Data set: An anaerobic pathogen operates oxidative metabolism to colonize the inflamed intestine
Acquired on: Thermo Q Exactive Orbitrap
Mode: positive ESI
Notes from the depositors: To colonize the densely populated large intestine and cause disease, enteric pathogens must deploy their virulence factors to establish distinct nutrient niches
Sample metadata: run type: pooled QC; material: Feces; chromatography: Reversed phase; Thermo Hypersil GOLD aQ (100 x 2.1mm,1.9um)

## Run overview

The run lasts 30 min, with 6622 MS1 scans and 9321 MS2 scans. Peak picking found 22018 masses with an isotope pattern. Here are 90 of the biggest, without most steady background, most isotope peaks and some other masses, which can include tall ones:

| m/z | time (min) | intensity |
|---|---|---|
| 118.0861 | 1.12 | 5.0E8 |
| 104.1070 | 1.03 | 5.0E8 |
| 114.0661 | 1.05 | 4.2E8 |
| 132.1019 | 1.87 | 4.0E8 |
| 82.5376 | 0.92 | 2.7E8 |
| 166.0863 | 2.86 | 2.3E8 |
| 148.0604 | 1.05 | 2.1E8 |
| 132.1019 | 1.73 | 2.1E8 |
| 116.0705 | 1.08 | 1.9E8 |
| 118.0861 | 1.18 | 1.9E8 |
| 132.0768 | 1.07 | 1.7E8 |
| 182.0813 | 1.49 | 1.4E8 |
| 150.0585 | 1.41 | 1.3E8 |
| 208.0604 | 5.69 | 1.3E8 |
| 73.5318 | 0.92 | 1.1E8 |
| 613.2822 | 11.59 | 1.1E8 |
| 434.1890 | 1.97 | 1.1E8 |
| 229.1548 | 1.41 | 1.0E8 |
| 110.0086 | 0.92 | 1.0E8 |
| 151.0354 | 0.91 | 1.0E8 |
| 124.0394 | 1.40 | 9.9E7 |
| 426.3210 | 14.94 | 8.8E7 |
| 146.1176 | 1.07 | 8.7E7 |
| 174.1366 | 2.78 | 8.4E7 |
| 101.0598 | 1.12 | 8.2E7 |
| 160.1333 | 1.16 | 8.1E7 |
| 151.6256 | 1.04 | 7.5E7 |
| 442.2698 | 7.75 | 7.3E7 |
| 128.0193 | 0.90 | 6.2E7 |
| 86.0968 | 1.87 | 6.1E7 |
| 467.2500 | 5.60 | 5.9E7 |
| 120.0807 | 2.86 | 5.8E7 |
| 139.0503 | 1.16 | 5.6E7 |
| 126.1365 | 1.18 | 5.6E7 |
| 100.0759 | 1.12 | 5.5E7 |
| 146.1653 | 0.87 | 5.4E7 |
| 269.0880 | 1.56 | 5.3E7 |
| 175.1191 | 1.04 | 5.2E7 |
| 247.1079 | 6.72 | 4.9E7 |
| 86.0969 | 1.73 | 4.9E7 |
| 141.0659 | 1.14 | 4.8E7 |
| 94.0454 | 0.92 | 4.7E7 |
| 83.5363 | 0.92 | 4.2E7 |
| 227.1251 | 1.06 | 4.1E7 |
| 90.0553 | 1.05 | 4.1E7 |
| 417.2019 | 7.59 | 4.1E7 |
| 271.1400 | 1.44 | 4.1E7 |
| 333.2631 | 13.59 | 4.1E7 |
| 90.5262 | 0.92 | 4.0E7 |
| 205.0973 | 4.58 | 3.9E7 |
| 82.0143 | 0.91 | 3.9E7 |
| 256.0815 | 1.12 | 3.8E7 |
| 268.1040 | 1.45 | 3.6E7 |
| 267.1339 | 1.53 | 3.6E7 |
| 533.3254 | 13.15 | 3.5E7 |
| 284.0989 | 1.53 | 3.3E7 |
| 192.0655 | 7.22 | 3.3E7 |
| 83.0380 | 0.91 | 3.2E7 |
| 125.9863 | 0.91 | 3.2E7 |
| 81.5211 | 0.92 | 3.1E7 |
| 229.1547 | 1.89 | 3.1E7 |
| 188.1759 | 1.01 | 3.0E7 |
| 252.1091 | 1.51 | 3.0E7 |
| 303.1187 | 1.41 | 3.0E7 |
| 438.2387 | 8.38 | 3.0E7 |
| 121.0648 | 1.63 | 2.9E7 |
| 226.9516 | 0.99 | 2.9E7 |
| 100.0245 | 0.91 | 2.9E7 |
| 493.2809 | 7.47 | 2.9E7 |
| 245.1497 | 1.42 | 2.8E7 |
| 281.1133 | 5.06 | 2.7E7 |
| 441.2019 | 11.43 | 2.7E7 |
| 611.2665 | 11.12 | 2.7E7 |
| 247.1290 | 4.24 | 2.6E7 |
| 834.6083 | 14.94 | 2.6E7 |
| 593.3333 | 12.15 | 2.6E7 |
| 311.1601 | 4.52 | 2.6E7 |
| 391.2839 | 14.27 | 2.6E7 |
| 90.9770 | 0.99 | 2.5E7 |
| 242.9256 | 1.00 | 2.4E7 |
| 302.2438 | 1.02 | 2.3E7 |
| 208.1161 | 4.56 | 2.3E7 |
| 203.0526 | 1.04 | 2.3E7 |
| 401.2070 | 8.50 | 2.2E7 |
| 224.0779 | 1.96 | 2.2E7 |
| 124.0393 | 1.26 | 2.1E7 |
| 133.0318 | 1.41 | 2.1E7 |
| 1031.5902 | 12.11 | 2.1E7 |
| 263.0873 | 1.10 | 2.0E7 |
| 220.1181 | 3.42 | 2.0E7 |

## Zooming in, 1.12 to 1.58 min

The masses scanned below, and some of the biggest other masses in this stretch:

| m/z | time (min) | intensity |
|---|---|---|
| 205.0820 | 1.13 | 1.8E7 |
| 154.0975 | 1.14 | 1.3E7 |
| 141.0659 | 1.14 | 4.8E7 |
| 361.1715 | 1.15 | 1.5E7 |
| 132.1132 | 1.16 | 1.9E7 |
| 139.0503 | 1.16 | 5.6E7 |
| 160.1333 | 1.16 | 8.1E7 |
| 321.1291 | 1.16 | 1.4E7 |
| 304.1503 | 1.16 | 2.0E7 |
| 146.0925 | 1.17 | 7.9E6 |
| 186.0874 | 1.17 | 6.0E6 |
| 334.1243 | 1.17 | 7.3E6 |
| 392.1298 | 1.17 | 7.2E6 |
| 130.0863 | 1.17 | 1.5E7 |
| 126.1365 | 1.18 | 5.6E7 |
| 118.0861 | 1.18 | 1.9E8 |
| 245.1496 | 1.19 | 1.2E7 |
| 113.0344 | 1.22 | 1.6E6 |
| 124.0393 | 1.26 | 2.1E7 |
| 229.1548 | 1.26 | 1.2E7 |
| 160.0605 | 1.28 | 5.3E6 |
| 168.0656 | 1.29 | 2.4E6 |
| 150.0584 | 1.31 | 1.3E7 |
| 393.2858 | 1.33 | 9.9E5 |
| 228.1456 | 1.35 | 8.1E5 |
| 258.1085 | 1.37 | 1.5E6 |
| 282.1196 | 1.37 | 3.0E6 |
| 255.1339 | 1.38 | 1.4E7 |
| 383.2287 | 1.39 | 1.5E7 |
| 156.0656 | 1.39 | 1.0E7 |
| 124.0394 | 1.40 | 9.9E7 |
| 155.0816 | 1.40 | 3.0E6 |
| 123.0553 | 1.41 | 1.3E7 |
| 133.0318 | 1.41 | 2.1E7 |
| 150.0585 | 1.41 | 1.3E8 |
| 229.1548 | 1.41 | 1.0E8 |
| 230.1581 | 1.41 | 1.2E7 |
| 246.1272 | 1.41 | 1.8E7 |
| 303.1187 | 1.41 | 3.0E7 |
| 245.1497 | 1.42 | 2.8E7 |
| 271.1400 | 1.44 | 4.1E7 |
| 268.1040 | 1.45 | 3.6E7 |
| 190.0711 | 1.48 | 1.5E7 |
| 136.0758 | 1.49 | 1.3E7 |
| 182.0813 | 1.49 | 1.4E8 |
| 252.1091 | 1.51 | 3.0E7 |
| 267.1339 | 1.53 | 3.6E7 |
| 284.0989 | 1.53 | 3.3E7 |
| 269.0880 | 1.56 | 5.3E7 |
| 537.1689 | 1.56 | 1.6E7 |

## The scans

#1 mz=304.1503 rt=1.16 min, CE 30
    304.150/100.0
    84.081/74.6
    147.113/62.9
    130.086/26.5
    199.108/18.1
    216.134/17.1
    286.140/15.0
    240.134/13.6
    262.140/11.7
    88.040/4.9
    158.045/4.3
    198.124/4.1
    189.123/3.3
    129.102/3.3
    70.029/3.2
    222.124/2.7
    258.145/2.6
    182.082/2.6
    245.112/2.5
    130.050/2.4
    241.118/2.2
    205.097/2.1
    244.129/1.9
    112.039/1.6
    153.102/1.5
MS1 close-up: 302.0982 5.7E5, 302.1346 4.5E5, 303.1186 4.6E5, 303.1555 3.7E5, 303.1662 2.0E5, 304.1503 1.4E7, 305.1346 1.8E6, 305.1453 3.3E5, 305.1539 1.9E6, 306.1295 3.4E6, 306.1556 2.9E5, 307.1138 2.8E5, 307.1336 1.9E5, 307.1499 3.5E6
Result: Ion C12H22N3O6+, likely [M+H]+ of C12H21N3O6; structure open. (p = 0.99).
Peaks:
304.150 precursor
286.140 C12H20N3O5+ (loss of H2O)
262.140 C10H20N3O5+ (loss of C2H2O)
240.134 C11H18N3O3+ (loss of CH2O2 + H2O)
216.134 C9H18N3O3+ (loss of C3H4O3)
199.108 C9H15N2O3+
198.124 C9H16N3O2+
189.123 C8H17N2O3+
158.045 C6H8NO4+
147.113 C6H15N2O2+
130.086 C6H12NO2+
129.102 C6H13N2O+
88.040 C3H6NO2+
84.081 C5H10N+
70.029 C3H4NO+

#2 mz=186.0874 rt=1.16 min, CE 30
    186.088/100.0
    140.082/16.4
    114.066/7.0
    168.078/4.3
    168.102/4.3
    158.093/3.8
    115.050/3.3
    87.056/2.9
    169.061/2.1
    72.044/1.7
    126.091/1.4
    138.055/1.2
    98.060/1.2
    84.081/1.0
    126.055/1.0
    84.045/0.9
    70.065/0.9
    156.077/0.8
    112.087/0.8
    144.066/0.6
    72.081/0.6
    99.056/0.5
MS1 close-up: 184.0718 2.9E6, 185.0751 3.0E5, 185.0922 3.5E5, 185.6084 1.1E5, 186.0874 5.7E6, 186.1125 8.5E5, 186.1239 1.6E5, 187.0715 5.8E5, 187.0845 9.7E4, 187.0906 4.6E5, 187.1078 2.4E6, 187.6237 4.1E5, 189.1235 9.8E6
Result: Composition C7H12N3O3+; not identified further. (p = 0.98).
Peaks:
186.088 precursor
169.061 C7H9N2O3+ (loss of NH3)
168.078 C7H10N3O2+ (loss of H2O)
158.093 C6H12N3O2+ (loss of CO)
156.077 C6H10N3O2+ (loss of CH2O)
140.082 C6H10N3O+ (loss of CH2O2)
126.055 C6H8NO2+ (loss of CH4N2O)
115.050 C4H7N2O2+ (loss of C3H5NO)
114.066 C4H8N3O+ (loss of C3H4O2)
112.087 C5H10N3+ (loss of C2H2O3)
98.060 C5H8NO+ (loss of C2H4N2O2)
87.056 C3H7N2O+ (loss of C4H5NO2)
84.081 C5H10N+
84.045 C4H6NO+
72.044 C3H6NO+
70.065 C4H8N+

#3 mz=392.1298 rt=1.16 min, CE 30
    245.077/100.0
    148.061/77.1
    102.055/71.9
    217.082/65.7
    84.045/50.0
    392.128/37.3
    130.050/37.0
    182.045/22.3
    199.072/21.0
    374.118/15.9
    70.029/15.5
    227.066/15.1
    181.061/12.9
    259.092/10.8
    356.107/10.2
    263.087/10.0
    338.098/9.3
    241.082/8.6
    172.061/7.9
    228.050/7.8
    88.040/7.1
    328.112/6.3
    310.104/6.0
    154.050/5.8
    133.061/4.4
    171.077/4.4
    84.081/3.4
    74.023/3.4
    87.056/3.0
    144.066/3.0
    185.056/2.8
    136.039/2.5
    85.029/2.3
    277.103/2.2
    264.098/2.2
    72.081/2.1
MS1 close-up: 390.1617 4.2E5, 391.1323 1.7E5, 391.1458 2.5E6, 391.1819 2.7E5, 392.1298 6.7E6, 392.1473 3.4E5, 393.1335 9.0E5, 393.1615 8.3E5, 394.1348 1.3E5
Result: [M+H]+ of C14H21N3O10; a weak lead is Asp-Glu-Glu, NC(CC(=O)O)C(=O)NC(CCC(=O)O)C(=O)NC(CCC(=O)O)C(=O)O or something close to it. (p = 0.51).
Peaks:
392.128 precursor
338.098 C14H16N3O7+ (loss of 3 H2O)
310.104 C13H16N3O6+
263.087 C9H15N2O7+
259.092 C10H15N2O6+
245.077 C9H13N2O6+
241.082 C10H13N2O5+
228.050 C9H10NO6+
227.066 C9H11N2O5+
217.082 C8H13N2O5+
199.072 C8H11N2O4+
182.045 C8H8NO4+
181.061 C8H9N2O3+
172.061 C7H10NO4+
171.077 C7H11N2O3+
154.050 C7H8NO3+
148.061 C5H10NO4+
133.061 C4H9N2O3+
130.050 C5H8NO3+
102.055 C4H8NO2+
88.040 C3H6NO2+
84.045 C4H6NO+
70.029 C3H4NO+
Structure candidates for C14H21N3O10 [M+H]+, most likely first:
Asp-Glu-Glu, NC(CC(=O)O)C(=O)NC(CCC(=O)O)C(=O)NC(CCC(=O)O)C(=O)O (29%)
something else (71%)

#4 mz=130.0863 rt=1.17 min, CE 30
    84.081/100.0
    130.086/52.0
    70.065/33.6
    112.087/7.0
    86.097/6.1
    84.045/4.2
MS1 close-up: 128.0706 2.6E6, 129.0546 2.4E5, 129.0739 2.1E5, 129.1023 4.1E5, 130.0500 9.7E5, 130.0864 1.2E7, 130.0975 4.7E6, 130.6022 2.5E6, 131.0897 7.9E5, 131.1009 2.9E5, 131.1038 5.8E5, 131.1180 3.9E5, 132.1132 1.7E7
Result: Comes out with scan 1, which has this ion among its fragments, so it may be a piece broken off in the ion source. Going by this scan only: Composition C6H12NO2+; not identified further. (p = 1.00). Class: Carboxylic acids and derivatives.
Peaks:
130.086 precursor
86.097 C5H12N+ (loss of CO2)
84.081 C5H10N+ (loss of CH2O2)
84.045 C4H6NO+ (loss of C2H6O)
70.065 C4H8N+ (loss of C2H4O2)

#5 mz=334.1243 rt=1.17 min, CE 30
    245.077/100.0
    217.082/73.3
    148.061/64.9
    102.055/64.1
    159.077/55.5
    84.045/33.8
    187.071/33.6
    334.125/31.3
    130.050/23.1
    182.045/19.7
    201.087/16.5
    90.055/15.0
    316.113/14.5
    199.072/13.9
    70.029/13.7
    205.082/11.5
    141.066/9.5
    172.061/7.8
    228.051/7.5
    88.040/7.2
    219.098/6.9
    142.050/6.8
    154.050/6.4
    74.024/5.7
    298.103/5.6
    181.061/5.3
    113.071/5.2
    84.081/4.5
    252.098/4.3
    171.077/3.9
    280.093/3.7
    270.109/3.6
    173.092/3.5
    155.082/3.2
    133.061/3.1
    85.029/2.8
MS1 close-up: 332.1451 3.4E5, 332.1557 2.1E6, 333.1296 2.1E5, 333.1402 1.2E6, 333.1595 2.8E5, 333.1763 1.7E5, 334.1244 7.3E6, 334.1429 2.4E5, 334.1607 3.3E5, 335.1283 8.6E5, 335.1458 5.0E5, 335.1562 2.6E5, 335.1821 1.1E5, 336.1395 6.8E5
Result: [M+H]+ of C12H19N3O8; a weak lead is Asp-Glu-Ala, CC(NC(=O)C(CCC(=O)O)NC(=O)C(N)CC(=O)O)C(=O)O or something close to it. (p = 0.51).
Peaks:
334.125 precursor
316.113 C12H18N3O7+ (loss of H2O)
298.103 C12H16N3O6+ (loss of 2 H2O)
252.098 C11H14N3O4+
245.077 C9H13N2O6+ (loss of C3H7NO2)
228.051 C9H10NO6+
219.098 C8H15N2O5+
217.082 C8H13N2O5+
205.082 C7H13N2O5+
201.087 C8H13N2O4+
199.072 C8H11N2O4+
187.071 C7H11N2O4+
182.045 C8H8NO4+
181.061 C8H9N2O3+
172.061 C7H10NO4+
159.077 C6H11N2O3+
154.050 C7H8NO3+
148.061 C5H10NO4+
142.050 C6H8NO3+
141.066 C6H9N2O2+
130.050 C5H8NO3+
113.071 C5H9N2O+
102.055 C4H8NO2+
90.055 C3H8NO2+
88.040 C3H6NO2+
84.081 C5H10N+
84.045 C4H6NO+
74.024 C2H4NO2+
70.029 C3H4NO+

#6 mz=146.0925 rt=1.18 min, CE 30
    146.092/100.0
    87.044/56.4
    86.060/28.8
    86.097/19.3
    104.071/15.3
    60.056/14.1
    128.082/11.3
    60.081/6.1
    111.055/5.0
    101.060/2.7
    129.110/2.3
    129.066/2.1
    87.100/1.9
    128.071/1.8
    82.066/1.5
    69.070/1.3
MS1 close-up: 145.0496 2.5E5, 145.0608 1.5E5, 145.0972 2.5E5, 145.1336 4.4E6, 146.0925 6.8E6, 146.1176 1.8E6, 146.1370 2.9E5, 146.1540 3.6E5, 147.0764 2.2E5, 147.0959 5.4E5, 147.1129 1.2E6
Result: Neutral formula C5H11N3O2 ([M+H]+); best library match 4-guanidinobutanoic acid, SMILES N=C(N)NCCCC(=O)O. Stereochemistry is not determined.
Peaks:
146.092 precursor
129.066 C5H9N2O2+ (loss of NH3)
128.082 C5H10N3O+ (loss of H2O)
111.055 C5H7N2O+ (loss of H2O + NH3)
104.071 C4H10NO2+ (loss of CH2N2)
87.044 C4H7O2+ (piece *CCCC(=O)O)
86.060 C4H8NO+ (loss of CH4N2O)
60.081 C3H10N+ (loss of C2H2N2O2)

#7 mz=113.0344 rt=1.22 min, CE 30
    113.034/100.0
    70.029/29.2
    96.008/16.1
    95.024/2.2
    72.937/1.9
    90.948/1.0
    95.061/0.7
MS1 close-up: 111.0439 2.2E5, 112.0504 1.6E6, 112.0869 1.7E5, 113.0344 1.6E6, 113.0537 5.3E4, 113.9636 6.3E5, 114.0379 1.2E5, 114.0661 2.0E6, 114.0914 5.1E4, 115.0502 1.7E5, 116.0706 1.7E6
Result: Level 2: Uracil | C4H4N2O2 | [M+H]+ | O=c1cc[nH]c(=O)[nH]1.
Peaks:
113.034 precursor
96.008 C4H2NO2+ (loss of NH3)
95.024 C4H3N2O+ (loss of H2O)
70.029 C3H4NO+ (loss of HNCO)

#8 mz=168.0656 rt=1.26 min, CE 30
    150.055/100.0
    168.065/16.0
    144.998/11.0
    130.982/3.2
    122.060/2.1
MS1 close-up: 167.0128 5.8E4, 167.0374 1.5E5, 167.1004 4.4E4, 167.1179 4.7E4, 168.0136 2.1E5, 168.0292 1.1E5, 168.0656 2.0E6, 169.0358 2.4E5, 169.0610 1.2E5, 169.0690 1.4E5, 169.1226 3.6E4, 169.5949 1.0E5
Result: Ion C8H10NO3+, likely [M+H]+ of C8H9NO3; structure open. (p = 0.86).
Peaks:
168.065 precursor
150.055 C8H8NO2+ (loss of H2O)

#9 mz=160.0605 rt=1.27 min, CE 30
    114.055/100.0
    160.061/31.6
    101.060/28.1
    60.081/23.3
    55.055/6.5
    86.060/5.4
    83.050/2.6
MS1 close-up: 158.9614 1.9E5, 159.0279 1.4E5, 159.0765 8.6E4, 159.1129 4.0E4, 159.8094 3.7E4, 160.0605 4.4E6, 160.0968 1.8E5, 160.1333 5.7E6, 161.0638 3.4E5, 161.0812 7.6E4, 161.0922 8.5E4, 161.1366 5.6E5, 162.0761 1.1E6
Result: Ion C6H10NO4+, likely [M+H]+ of C6H9NO4; structure open. (p = 0.92).
Peaks:
160.061 precursor
114.055 C5H8NO2+ (loss of CH2O2)
101.060 C5H9O2+ (loss of CHNO2)
86.060 C4H8NO+ (loss of C2H2O3)
60.081 C3H10N+ (loss of C3O4)
55.055 C4H7+

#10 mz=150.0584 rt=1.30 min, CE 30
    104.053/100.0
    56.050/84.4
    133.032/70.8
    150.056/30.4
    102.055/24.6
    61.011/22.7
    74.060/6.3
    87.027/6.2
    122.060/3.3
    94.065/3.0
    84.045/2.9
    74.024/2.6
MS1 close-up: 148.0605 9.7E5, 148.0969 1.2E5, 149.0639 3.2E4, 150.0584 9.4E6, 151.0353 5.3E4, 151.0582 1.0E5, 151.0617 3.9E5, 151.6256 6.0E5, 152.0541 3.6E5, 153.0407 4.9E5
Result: [M+H]+ of Methionine (C5H11NO2S); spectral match. CSCCC(N)C(=O)O.
Peaks:
133.032 C5H9O2S+ (loss of NH3)
104.053 C4H10NS+ (loss of CH2O2)
102.055 C4H8NO2+ (loss of CH4S)
87.027 C4H7S+ (loss of CH5NO2)
84.045 C4H6NO+
74.060 C3H8NO+ (loss of C2H4OS)
74.024 C2H4NO2+ (loss of C3H8S)
61.011 C2H5S+ (loss of C3H7NO2)
56.050 C3H6N+ (loss of C2H6O2S)

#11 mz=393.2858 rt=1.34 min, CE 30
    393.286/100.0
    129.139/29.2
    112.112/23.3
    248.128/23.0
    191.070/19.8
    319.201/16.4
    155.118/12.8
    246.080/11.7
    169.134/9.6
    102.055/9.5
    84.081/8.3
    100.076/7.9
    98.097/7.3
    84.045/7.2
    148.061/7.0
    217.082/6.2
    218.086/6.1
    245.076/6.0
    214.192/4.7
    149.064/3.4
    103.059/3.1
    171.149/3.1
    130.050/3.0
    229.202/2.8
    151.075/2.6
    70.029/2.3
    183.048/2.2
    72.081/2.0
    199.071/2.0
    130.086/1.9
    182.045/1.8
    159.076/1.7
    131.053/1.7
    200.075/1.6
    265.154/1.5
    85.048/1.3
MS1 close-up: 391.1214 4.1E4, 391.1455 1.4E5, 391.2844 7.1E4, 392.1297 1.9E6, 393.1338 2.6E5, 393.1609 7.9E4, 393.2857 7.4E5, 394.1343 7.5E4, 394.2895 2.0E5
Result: Best formula C21H36N4O3 as [M+H]+; not identified further.
Peaks:
393.286 precursor
319.201 C18H27N2O3+ (loss of C3H10N2)
265.154 C14H21N2O3+
248.128 C14H18NO3+
229.202 C11H25N4O+
214.192 C11H24N3O+
191.070 C11H11O3+
171.149 C9H19N2O+
169.134 C9H17N2O+
159.076 C6H11N2O3+
155.118 C8H15N2O+
151.075 C9H11O2+
130.086 C6H12NO2+
130.050 C5H8NO3+
129.139 C7H17N2+
112.112 C7H14N+
102.055 C4H8NO2+
100.076 C5H10NO+
98.097 C6H12N+
84.081 C5H10N+
84.045 C4H6NO+
72.081 C4H10N+
70.029 C3H4NO+

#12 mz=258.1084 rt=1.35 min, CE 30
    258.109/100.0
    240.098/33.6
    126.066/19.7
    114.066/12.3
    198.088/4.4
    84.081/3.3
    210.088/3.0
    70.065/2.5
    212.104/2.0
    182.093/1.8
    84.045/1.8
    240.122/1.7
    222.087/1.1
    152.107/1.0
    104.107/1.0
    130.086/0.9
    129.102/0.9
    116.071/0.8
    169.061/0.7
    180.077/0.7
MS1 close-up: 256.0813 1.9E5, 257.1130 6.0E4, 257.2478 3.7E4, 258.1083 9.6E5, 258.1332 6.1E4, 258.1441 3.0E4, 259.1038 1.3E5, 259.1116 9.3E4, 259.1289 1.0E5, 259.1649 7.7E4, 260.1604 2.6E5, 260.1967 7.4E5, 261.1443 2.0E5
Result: Composition C10H16N3O5+; not identified further. (p = 0.97).
Peaks:
258.109 precursor
240.098 C10H14N3O4+ (loss of H2O)
212.104 C9H14N3O3+ (loss of CH2O2)
210.088 C9H12N3O3+ (loss of CH4O2)
198.088 C8H12N3O3+ (loss of C2H4O2)
182.093 C8H12N3O2+ (loss of C2H4O3)
126.066 C5H8N3O+
114.066 C4H8N3O+
84.081 C5H10N+
84.045 C4H6NO+
70.065 C4H8N+

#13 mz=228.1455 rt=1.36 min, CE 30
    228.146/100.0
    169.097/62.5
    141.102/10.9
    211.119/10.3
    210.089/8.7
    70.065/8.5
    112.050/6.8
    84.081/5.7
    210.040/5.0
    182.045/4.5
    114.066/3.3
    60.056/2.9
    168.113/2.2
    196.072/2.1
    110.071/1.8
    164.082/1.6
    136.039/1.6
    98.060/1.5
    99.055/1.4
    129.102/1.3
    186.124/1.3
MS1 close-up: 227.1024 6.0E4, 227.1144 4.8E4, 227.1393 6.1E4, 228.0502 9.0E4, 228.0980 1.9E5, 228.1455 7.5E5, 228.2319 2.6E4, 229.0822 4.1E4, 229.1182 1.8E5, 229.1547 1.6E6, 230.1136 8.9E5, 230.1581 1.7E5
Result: Ion C9H18N5O2+, likely [M+H]+ of C9H17N5O2; structure open. (p = 0.93). Class: Carboxylic acids and derivatives.
Peaks:
228.146 precursor
211.119 C9H15N4O2+ (loss of NH3)
169.097 C8H13N2O2+ (loss of CH5N3)
141.102 C7H13N2O+ (loss of C2H5N3O)
114.066 C4H8N3O+
112.050 C4H6N3O+
84.081 C5H10N+
70.065 C4H8N+
Structure candidates for C9H17N5O2 [M+H]+, most likely first:
CC1NC(=O)C(CCCNC(=N)N)NC1=O (in silico) (15%)
CCN1C(=O)NC(=O)C1CCCN=C(N)N (3%)
something else (82%)

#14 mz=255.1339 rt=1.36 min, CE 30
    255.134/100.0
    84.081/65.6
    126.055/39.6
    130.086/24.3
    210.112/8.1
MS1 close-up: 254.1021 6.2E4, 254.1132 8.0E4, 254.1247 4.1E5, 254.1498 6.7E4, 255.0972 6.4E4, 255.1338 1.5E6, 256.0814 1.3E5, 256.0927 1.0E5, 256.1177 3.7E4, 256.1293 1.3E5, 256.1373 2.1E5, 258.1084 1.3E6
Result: Composition C12H19N2O4+; not identified further. (p = 1.00).
Peaks:
255.134 precursor
210.112 C11H16NO3+ (loss of CH3NO)
130.086 C6H12NO2+
126.055 C6H8NO2+
84.081 C5H10N+

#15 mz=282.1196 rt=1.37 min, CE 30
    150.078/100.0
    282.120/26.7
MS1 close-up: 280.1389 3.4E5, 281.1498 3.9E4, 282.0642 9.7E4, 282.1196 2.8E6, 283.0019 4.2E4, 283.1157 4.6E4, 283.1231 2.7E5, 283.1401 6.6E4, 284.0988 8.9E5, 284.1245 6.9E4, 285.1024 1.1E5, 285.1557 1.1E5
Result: Composition C11H16N5O4+; not identified further. (p = 0.95).
Peaks:
282.120 precursor
150.078 C6H8N5+

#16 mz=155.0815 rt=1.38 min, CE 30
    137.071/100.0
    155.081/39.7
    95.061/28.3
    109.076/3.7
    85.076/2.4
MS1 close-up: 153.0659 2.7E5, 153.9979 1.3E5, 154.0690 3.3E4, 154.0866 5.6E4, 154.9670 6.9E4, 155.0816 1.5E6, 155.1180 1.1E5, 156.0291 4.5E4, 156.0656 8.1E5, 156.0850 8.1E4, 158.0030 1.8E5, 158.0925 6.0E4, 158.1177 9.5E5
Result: Ion C7H11N2O2+, likely [M+H]+ of C7H10N2O2; structure open. (p = 0.97).
Peaks:
155.081 precursor
137.071 C7H9N2O+ (loss of H2O)
95.061 C5H7N2+ (loss of C2H4O2)

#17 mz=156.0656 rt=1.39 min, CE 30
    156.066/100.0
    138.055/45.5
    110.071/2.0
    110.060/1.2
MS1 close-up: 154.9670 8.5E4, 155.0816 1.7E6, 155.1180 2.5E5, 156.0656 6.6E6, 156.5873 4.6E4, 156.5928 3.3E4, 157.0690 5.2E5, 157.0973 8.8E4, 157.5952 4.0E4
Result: Composition C7H10NO3+; not identified further. (p = 1.00).
Peaks:
156.066 precursor
138.055 C7H8NO2+ (loss of H2O)

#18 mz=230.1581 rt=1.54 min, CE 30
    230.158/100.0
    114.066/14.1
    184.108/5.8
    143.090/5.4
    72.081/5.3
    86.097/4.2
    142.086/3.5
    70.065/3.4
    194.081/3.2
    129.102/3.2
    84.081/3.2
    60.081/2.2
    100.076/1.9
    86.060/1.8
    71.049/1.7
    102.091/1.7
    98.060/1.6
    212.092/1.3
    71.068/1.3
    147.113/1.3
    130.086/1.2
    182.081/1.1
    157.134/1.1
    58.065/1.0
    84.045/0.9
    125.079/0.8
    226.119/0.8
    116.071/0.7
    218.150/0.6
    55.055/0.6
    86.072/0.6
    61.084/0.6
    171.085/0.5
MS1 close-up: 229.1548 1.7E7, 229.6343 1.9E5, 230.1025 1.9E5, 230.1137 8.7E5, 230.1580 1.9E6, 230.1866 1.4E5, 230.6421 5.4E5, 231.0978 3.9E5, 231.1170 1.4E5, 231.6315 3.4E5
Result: Composition C11H21N2O3+; not identified further. (p = 0.97) Class: Carboxylic acids and derivatives. What was isolated is the M+1 isotope of that ion. The spectrum may be mixed.

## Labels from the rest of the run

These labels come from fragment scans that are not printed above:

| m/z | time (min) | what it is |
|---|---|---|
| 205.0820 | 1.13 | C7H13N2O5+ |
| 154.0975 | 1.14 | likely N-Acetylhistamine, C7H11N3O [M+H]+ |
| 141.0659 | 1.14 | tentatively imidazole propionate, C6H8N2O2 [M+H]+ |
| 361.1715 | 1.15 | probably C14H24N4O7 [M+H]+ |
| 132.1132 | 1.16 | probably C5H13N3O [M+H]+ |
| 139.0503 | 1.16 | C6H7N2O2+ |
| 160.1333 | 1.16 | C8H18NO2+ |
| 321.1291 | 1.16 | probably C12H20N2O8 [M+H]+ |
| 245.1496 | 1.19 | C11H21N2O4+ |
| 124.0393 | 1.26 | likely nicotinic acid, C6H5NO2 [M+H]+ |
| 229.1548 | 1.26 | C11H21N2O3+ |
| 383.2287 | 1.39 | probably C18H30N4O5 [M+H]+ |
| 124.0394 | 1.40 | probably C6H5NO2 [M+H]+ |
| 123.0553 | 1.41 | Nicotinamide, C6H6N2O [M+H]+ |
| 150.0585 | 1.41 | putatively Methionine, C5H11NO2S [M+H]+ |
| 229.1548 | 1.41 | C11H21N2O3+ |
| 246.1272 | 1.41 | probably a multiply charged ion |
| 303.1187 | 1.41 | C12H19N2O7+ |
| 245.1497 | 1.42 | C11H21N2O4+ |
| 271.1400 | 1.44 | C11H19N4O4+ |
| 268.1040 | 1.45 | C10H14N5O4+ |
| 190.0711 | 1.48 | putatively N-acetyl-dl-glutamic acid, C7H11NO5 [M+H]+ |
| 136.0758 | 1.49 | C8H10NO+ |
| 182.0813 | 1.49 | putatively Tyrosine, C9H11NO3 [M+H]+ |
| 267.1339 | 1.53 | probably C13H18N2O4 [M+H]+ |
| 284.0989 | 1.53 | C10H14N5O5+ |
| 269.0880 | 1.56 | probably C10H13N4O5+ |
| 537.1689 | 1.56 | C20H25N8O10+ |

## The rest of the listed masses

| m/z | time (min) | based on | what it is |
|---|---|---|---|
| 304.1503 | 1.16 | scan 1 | probably C12H21N3O6 [M+H]+ |
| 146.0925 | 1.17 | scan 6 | putatively 4-guanidinobutanoic acid, C5H11N3O2 [M+H]+ |
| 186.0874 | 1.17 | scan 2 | C7H12N3O3+ |
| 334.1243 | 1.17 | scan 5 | tentatively Asp-Glu-Ala or an isomer, C12H19N3O8 [M+H]+ |
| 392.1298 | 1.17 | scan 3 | tentatively Asp-Glu-Glu or an isomer, C14H21N3O10 [M+H]+ |
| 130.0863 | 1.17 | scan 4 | C6H12NO2+ |
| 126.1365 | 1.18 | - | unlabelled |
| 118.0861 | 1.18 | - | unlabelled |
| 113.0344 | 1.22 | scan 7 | putatively Uracil, C4H4N2O2 [M+H]+ |
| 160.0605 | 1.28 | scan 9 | probably C6H9NO4 [M+H]+ |
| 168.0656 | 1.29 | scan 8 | probably C8H9NO3 [M+H]+ |
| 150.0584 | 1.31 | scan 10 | putatively Methionine, C5H11NO2S [M+H]+ |
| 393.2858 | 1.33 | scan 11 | probably C21H36N4O3 [M+H]+ |
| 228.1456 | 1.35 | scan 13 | probably C9H17N5O2 [M+H]+ |
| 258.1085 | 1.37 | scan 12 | C10H16N3O5+ |
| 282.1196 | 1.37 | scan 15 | C11H16N5O4+ |
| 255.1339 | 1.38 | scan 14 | C12H19N2O4+ |
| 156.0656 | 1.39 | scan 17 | C7H10NO3+ |
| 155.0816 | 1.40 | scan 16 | probably C7H10N2O2 [M+H]+ |
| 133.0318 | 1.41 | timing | probably [M+H-NH3]+ of the molecule that gives 150.0585 (putatively Methionine) |
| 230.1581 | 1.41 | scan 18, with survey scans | probably an isotope peak of 229.1548 |
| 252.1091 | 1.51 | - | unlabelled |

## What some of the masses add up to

- At 1.41 min, 2 masses probably come from one molecule, putatively Methionine (C5H11NO2S): 150.0585 [M+H]+ and 133.0318 [M+H-NH3]+.